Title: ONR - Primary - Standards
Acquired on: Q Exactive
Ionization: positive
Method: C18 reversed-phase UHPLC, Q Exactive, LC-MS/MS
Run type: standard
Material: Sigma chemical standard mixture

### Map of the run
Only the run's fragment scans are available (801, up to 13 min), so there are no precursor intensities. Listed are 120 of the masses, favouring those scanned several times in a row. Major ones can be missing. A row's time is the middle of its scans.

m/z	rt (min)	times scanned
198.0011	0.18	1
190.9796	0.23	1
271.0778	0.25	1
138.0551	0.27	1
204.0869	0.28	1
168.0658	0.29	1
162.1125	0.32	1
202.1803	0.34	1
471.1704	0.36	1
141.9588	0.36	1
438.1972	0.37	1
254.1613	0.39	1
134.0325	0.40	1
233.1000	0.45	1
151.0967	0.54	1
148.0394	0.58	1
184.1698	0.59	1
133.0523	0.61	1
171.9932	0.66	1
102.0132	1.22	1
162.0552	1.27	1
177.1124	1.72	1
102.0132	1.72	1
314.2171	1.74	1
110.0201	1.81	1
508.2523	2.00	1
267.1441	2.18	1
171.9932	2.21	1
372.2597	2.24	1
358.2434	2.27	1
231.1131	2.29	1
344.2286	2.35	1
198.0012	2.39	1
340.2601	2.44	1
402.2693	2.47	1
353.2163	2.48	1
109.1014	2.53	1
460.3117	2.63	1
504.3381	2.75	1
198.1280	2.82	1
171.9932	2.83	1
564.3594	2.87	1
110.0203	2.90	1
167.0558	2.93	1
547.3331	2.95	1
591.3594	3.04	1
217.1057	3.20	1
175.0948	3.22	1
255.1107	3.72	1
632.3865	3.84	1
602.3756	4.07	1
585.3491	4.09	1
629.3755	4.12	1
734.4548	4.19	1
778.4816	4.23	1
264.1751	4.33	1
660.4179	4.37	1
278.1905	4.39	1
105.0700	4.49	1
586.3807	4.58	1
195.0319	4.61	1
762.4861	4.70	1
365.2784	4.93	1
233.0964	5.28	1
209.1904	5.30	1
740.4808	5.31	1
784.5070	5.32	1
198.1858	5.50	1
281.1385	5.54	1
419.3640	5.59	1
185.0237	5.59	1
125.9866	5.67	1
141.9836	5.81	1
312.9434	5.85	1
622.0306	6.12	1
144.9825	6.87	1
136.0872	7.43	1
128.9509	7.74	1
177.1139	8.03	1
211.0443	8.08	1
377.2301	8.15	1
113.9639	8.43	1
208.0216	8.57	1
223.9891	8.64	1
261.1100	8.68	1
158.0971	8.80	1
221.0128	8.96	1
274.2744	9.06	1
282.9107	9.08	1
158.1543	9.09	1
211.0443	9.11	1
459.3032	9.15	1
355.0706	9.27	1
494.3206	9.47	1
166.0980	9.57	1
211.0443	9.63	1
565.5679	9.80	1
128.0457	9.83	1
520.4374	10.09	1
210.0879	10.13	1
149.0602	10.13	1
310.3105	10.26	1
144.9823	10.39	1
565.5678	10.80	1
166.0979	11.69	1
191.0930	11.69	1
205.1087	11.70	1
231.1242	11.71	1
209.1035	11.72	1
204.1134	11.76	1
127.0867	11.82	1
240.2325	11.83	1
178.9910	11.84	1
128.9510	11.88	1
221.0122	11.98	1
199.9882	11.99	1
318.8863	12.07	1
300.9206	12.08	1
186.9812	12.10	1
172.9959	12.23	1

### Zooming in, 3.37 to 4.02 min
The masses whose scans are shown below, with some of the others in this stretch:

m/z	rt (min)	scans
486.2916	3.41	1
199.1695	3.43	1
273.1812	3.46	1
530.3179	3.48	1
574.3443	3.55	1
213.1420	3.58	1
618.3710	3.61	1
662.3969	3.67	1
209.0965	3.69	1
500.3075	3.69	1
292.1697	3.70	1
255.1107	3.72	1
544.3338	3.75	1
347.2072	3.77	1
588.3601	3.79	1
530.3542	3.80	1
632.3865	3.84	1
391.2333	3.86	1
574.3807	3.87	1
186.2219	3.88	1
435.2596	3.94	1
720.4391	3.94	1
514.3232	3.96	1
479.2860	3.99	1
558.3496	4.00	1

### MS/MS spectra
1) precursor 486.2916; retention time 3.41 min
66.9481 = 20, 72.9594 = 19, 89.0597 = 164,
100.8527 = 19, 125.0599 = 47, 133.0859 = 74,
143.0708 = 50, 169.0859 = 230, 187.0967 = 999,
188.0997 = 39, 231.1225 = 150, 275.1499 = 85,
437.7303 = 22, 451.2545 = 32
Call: Ion C21H44NO11+, likely [M+NH4]+ of C21H40O11; structure open.
Ranked candidates for C21H40O11 [M+NH4]+: O=C(O)CCCCCC(=O)OCCOCCOCCOCCOCCOCCOCCO (in silico) (16%) | none of these (84%)
Annotated peaks: 231.1225 = C11H19O5+ | 187.0967 = C9H15O4+ | 169.0859 = C9H13O3+ | 143.0708 = C7H11O3+ | 133.0859 = C6H13O3+ | 125.0599 = C7H9O2+ | 89.0597 = C4H9O2+

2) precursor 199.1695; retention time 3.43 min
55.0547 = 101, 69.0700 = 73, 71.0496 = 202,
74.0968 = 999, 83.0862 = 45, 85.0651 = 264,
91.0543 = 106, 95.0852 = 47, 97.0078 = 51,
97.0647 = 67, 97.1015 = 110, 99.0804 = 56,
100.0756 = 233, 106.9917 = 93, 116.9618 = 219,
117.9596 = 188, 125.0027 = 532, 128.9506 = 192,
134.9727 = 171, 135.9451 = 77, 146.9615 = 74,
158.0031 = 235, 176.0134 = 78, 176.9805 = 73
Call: Ion C12H23O2+, likely [M+H]+ of C12H22O2; structure open. Much of the strong signal is not assigned to this ion.

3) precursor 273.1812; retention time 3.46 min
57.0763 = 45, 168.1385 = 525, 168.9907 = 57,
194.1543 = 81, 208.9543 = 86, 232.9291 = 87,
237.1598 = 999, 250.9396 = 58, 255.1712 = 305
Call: Ion C13H25N2O4+, likely [M+H]+ of C13H24N2O4; structure open. Likely class: Fatty Acyls.
Annotated peaks: 255.1712 = C13H23N2O3+ (loss of H2O) | 237.1598 = C13H21N2O2+ (loss of 2 H2O) | 194.1543 = C12H20NO+ (loss of CH5NO3) | 168.1385 = C10H18NO+ (loss of C3H7NO3)

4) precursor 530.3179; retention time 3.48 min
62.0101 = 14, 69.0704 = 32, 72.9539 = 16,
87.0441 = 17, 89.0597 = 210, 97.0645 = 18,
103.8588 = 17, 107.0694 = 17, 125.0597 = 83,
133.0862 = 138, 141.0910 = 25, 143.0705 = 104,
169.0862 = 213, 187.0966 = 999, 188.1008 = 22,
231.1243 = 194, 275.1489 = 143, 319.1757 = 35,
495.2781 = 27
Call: Ion C23H48NO12+, likely [M+NH4]+ of C23H44O12; structure open.
Ranked candidates for C23H44O12 [M+NH4]+: O=C(O)CCCCCC(=O)OCCOCCOCCOCCOCCOCCOCCOCCO (in silico) (16%) | none of these (84%)
Annotated peaks: 275.1489 = C13H23O6+ | 187.0966 = C9H15O4+ | 169.0862 = C9H13O3+ | 143.0705 = C7H11O3+ | 133.0862 = C6H13O3+ | 125.0597 = C7H9O2+ | 89.0597 = C4H9O2+

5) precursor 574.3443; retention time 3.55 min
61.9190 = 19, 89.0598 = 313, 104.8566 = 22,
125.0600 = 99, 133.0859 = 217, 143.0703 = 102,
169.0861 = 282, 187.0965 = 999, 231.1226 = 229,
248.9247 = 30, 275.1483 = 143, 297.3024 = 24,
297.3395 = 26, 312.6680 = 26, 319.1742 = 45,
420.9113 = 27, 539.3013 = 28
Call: Ion C25H52NO13+, likely [M+NH4]+ of C25H48O13; structure open.
Ranked candidates for C25H48O13 [M+NH4]+: O=C(O)CCCCCC(=O)OCCOCCOCCOCCOCCOCCOCCOCCOCCO (in silico) (19%) | none of these (81%)
Annotated peaks: 275.1483 = C13H23O6+ | 231.1226 = C11H19O5+ | 187.0965 = C9H15O4+ | 169.0861 = C9H13O3+ | 143.0703 = C7H11O3+ | 133.0859 = C6H13O3+ | 125.0600 = C7H9O2+ | 89.0598 = C4H9O2+

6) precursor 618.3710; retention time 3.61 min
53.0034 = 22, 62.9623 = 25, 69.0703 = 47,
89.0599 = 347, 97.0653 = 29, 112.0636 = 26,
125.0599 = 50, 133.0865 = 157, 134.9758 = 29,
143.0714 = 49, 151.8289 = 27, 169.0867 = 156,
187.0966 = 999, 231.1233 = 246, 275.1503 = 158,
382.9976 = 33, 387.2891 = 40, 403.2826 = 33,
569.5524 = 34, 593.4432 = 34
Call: Ion C27H56NO14+, likely [M+NH4]+ of C27H52O14; structure open.
Ranked candidates for C27H52O14 [M+NH4]+: O=C(O)CCCCCC(=O)OCCOCCOCCOCCOCCOCCOCCOCCOCCOCCO (in silico) (16%) | none of these (84%)
Annotated peaks: 275.1503 = C13H23O6+ | 231.1233 = C11H19O5+ | 187.0966 = C9H15O4+ | 169.0867 = C9H13O3+ | 143.0714 = C7H11O3+ | 133.0865 = C6H13O3+ | 125.0599 = C7H9O2+ | 89.0599 = C4H9O2+ | 69.0703 = C5H9+

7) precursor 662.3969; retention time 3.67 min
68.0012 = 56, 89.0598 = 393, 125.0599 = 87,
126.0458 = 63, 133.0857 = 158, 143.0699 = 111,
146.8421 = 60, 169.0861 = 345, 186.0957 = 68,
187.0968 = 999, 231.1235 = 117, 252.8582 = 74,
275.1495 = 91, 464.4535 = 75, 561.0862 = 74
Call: Ion C29H60NO15+, likely [M+NH4]+ of C29H56O15; structure open.
Ranked candidates for C29H56O15 [M+NH4]+: O=C(O)CCCCCC(=O)OCCOCCOCCOCCOCCOCCOCCOCCOCCOCCOCCO (in silico) (6%) | O=C(CCCCCC(=O)OCCOCCOCCOCCOCCOCCO)OCCOCCOCCOCCOCCO (in silico) (4%) | none of these (90%)
Annotated peaks: 275.1495 = C13H23O6+ | 231.1235 = C11H19O5+ | 187.0968 = C9H15O4+ | 169.0861 = C9H13O3+ | 143.0699 = C7H11O3+ | 133.0857 = C6H13O3+ | 125.0599 = C7H9O2+ | 89.0598 = C4H9O2+

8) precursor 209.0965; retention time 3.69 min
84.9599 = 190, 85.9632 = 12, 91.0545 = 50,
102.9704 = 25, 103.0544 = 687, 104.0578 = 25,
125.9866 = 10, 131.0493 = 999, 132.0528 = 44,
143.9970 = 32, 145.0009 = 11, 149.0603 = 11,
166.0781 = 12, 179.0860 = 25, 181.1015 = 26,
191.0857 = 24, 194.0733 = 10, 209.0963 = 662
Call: Ion C15H13O+, likely [M+H]+ of C15H12O; structure open.
Ranked candidates for C15H12O [M+H]+: Chalcone, O=C(C=Cc1ccccc1)c1ccccc1 (18%) | 3,3-diphenylprop-1-en-1-one, O=C=CC(c1ccccc1)c1ccccc1 (8%) | none of these (74%)
Annotated peaks: 209.0963 = precursor | 131.0493 = C9H7O+ (loss of C6H6) | 103.0544 = C8H7+ (loss of C7H6O) | 91.0545 = C7H7+ (loss of C8H6O)

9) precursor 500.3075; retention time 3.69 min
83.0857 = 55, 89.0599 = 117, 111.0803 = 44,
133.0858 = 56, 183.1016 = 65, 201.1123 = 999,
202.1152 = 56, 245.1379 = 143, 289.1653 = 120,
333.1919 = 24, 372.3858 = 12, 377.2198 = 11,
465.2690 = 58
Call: Ion C22H46NO11+, likely [M+NH4]+ of C22H42O11; structure open.
Annotated peaks: 465.2690 = C22H41O10+ (loss of H2O + NH3) | 245.1379 = C12H21O5+ | 201.1123 = C10H17O4+ | 183.1016 = C10H15O3+ | 133.0858 = C6H13O3+ | 111.0803 = C7H11O+ | 89.0599 = C4H9O2+ | 83.0857 = C6H11+

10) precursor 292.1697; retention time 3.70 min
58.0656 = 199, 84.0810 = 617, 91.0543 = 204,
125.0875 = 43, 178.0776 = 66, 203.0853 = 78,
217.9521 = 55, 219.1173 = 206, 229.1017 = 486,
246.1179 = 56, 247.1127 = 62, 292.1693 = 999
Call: Ion C20H22NO+, likely [M+H]+ of C20H21NO; structure open. Likely class: Dibenzocycloheptenes.
Ranked candidates for C20H21NO [M+H]+: CN(C)CCC=C1c2ccccc2C2OC2c2ccccc21 (22%) | CN(C)CCC=C1c2ccccc2CC(=O)c2ccccc21 (in silico) (6%) | CN(C)CC1CC2=C(O1)c1ccccc1Cc1ccccc12 (3%) | none of these (69%)
Annotated peaks: 292.1693 = precursor | 247.1127 = C18H15O+ (loss of C2H7N) | 229.1017 = C18H13+ | 219.1173 = C17H15+ (loss of C3H7NO) | 203.0853 = C16H11+ (loss of C4H11NO) | 178.0776 = C14H10+• | 91.0543 = C7H7+ | 84.0810 = C5H10N+ | 58.0656 = C3H8N+

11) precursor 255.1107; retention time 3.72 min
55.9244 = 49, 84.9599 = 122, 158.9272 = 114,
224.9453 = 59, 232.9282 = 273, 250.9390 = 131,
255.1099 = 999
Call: Likely inorganic or metal-containing ion.

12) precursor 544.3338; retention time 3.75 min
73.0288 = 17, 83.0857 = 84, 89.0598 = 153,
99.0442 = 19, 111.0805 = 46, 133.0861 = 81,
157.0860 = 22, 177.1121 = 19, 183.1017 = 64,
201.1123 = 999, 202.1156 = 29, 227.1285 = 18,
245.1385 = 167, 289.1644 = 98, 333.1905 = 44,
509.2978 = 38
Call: [M+NH4]+ of C24H46O12; best candidate, uncertain: O=C(CCCCCCC(=O)OCCOCCOCCOCCO)OCCOCCOCCOCCO. Likely class: Fatty Acyls.
Ranked candidates for C24H46O12 [M+NH4]+: O=C(CCCCCCC(=O)OCCOCCOCCOCCO)OCCOCCOCCOCCO (62%) | none of these (38%)
Annotated peaks: 289.1644 = C14H25O6+ | 245.1385 = C12H21O5+ | 201.1123 = C10H17O4+ | 183.1017 = C10H15O3+ | 133.0861 = C6H13O3+ | 111.0805 = C7H11O+ | 89.0598 = C4H9O2+ | 83.0857 = C6H11+

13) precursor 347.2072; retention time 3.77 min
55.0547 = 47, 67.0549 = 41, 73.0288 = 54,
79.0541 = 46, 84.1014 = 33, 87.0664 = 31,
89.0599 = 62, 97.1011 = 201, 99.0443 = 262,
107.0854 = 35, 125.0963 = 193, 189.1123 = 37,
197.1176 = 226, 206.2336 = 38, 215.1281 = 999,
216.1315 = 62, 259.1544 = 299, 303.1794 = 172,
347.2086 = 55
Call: Ion C17H31O7+, likely [M+H]+ of C17H30O7; structure open.
Ranked candidates: 1,4,7,10,13-pentaoxacyclodocosane-14,22-dione, O=C1CCCCCCCC(=O)OCCOCCOCCOCCO1 as [M+H]+ (48%) | bis[2-(2-hydroxyethoxy)ethyl] nonanedioate, O=C(CCCCCCCC(=O)OCCOCCO)OCCOCCO as [M+H-H2O]+ (10%) | none of these (42%)
Annotated peaks: 347.2086 = precursor | 303.1794 = C15H27O6+ (loss of C2H4O) | 259.1544 = C13H23O5+ (loss of C4H8O2) | 215.1281 = C11H19O4+ (loss of C6H12O3) | 197.1176 = C11H17O3+ (loss of C6H14O4) | 125.0963 = C8H13O+ | 99.0443 = C5H7O2+ | 97.1011 = C7H13+ | 89.0599 = C4H9O2+ | 79.0541 = C6H7+ | 73.0288 = C3H5O2+ | 67.0549 = C5H7+ | 55.0547 = C4H7+

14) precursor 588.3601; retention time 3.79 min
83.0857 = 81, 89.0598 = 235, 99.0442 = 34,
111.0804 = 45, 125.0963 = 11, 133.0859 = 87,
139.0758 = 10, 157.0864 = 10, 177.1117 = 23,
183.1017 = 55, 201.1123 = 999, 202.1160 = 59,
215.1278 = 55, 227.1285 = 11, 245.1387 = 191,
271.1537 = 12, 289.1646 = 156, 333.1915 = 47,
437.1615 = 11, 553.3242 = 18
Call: Ion C26H54NO13+, likely [M+NH4]+ of C26H50O13; structure open. Likely class: Fatty Acyls.
Ranked candidates for C26H50O13 [M+NH4]+: O=C(CCCCCCC(=O)OCCOCCOCCOCCOCCO)OCCOCCOCCOCCO (in silico) (19%) | none of these (81%)
Annotated peaks: 289.1646 = C14H25O6+ | 245.1387 = C12H21O5+ | 215.1278 = C11H19O4+ | 201.1123 = C10H17O4+ | 183.1017 = C10H15O3+ | 133.0859 = C6H13O3+ | 111.0804 = C7H11O+ | 89.0598 = C4H9O2+ | 83.0857 = C6H11+

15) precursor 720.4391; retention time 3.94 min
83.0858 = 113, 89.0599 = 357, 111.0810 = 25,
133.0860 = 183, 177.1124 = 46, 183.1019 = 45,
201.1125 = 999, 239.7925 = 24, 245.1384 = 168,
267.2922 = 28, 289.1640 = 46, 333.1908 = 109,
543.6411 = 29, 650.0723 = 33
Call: Ion C32H66NO16+, likely [M+NH4]+ of C32H62O16; structure open.
Ranked candidates for C32H62O16 [M+NH4]+: O=C(CCCCCCC(=O)OCCOCCOCCOCCOCCOCCO)OCCOCCOCCOCCOCCOCCO (in silico) (8%) | O=C(O)CCCCCCC(=O)OCCOCCOCCOCCOCCOCCOCCOCCOCCOCCOCCOCCO (in silico) (8%) | none of these (84%)
Annotated peaks: 333.1908 = C16H29O7+ | 289.1640 = C14H25O6+ | 245.1384 = C12H21O5+ | 201.1125 = C10H17O4+ | 183.1019 = C10H15O3+ | 177.1124 = C8H17O4+ | 133.0860 = C6H13O3+ | 89.0599 = C4H9O2+ | 83.0858 = C6H11+

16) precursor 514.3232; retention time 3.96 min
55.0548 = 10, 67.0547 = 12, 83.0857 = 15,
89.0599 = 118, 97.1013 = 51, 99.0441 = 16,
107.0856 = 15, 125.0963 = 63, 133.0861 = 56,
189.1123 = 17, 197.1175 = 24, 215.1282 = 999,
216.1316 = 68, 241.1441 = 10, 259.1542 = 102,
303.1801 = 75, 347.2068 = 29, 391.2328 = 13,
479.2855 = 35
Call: Ion C23H48NO11+, likely [M+NH4]+ of C23H44O11; structure open.
Ranked candidates for C23H44O11 [M+NH4]+: O=C(O)CCCCCCCC(=O)OCCOCCOCCOCCOCCOCCOCCO (in silico) (15%) | O=C(CCCCCCCC(=O)OCCOCCOCCOCCO)OCCOCCOCCO (in silico) (7%) | none of these (78%)
Annotated peaks: 259.1542 = C13H23O5+ | 215.1282 = C11H19O4+ | 133.0861 = C6H13O3+ | 125.0963 = C8H13O+ | 97.1013 = C7H13+ | 89.0599 = C4H9O2+

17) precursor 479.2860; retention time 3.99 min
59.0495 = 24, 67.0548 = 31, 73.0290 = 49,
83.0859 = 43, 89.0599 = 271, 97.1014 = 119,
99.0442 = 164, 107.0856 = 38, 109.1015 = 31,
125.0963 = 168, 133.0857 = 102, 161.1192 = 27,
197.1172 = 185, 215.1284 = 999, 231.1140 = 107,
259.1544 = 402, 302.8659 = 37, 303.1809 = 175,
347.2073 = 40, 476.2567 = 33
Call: Appears at about the same time as scan 16, and together they fit one molecule, C23H44O11, as [M+NH4]+ there and [M+H-H2O]+ here. The ion is then C23H43O10+.
Ranked candidates for C23H42O10 [M+H]+: O=C1CCCCCCCC(=O)OCCOCCOCCOCCOCCOCCOCCO1 (in silico) (22%) | none of these (78%)
Annotated peaks: 347.2073 = C17H31O7+ (loss of C6H12O3) | 303.1809 = C15H27O6+ (loss of C8H16O4) | 259.1544 = C13H23O5+ | 215.1284 = C11H19O4+ | 197.1172 = C11H17O3+ | 133.0857 = C6H13O3+ | 125.0963 = C8H13O+ | 99.0442 = C5H7O2+ | 97.1014 = C7H13+ | 89.0599 = C4H9O2+ | 83.0859 = C6H11+ | 73.0290 = C3H5O2+

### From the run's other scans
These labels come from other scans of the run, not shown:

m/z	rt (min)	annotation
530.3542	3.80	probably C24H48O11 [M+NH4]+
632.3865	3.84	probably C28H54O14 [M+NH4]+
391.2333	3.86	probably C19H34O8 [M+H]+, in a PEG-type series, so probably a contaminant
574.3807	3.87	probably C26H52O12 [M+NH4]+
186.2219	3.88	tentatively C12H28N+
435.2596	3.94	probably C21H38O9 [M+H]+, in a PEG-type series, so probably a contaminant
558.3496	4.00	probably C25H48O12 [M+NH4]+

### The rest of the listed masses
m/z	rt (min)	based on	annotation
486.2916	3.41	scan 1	probably C21H40O11 [M+NH4]+, in a PEG-type series, so probably a contaminant
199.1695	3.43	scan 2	probably C12H22O2 [M+H]+ (the spectrum may be mixed)
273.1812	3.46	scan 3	probably C13H24N2O4 [M+H]+
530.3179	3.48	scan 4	probably C23H44O12 [M+NH4]+, in a PEG-type series, so probably a contaminant
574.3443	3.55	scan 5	probably C25H48O13 [M+NH4]+, in a PEG-type series, so probably a contaminant
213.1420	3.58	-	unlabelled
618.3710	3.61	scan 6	probably C27H52O14 [M+NH4]+, in a PEG-type series, so probably a contaminant
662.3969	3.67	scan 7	probably C29H56O15 [M+NH4]+, in a PEG-type series, so probably a contaminant
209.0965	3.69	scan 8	probably C15H12O [M+H]+
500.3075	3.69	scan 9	probably C22H42O11 [M+NH4]+
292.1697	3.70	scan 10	probably C20H21NO [M+H]+
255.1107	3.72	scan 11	probably an inorganic or metal-containing ion
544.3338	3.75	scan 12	tentatively O=C(CCCCCCC(=O)OCCOCCOCCOCCO)OCCOCCOCCOCCO, C24H46O12 [M+NH4]+, usually a lab contaminant
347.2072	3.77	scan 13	probably C17H30O7 [M+H]+, in a PEG-type series, so probably a contaminant
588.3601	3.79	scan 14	probably C26H50O13 [M+NH4]+
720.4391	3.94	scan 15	probably C32H62O16 [M+NH4]+
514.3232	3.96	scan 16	probably C23H44O11 [M+NH4]+
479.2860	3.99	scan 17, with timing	probably [M+H-H2O]+ of the molecule that gives 514.3232 (C23H44O11)

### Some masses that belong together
- At 3.96 min, 2 masses probably come from one molecule, C23H44O11: 514.3232 [M+NH4]+ and 479.2860 [M+H-H2O]+.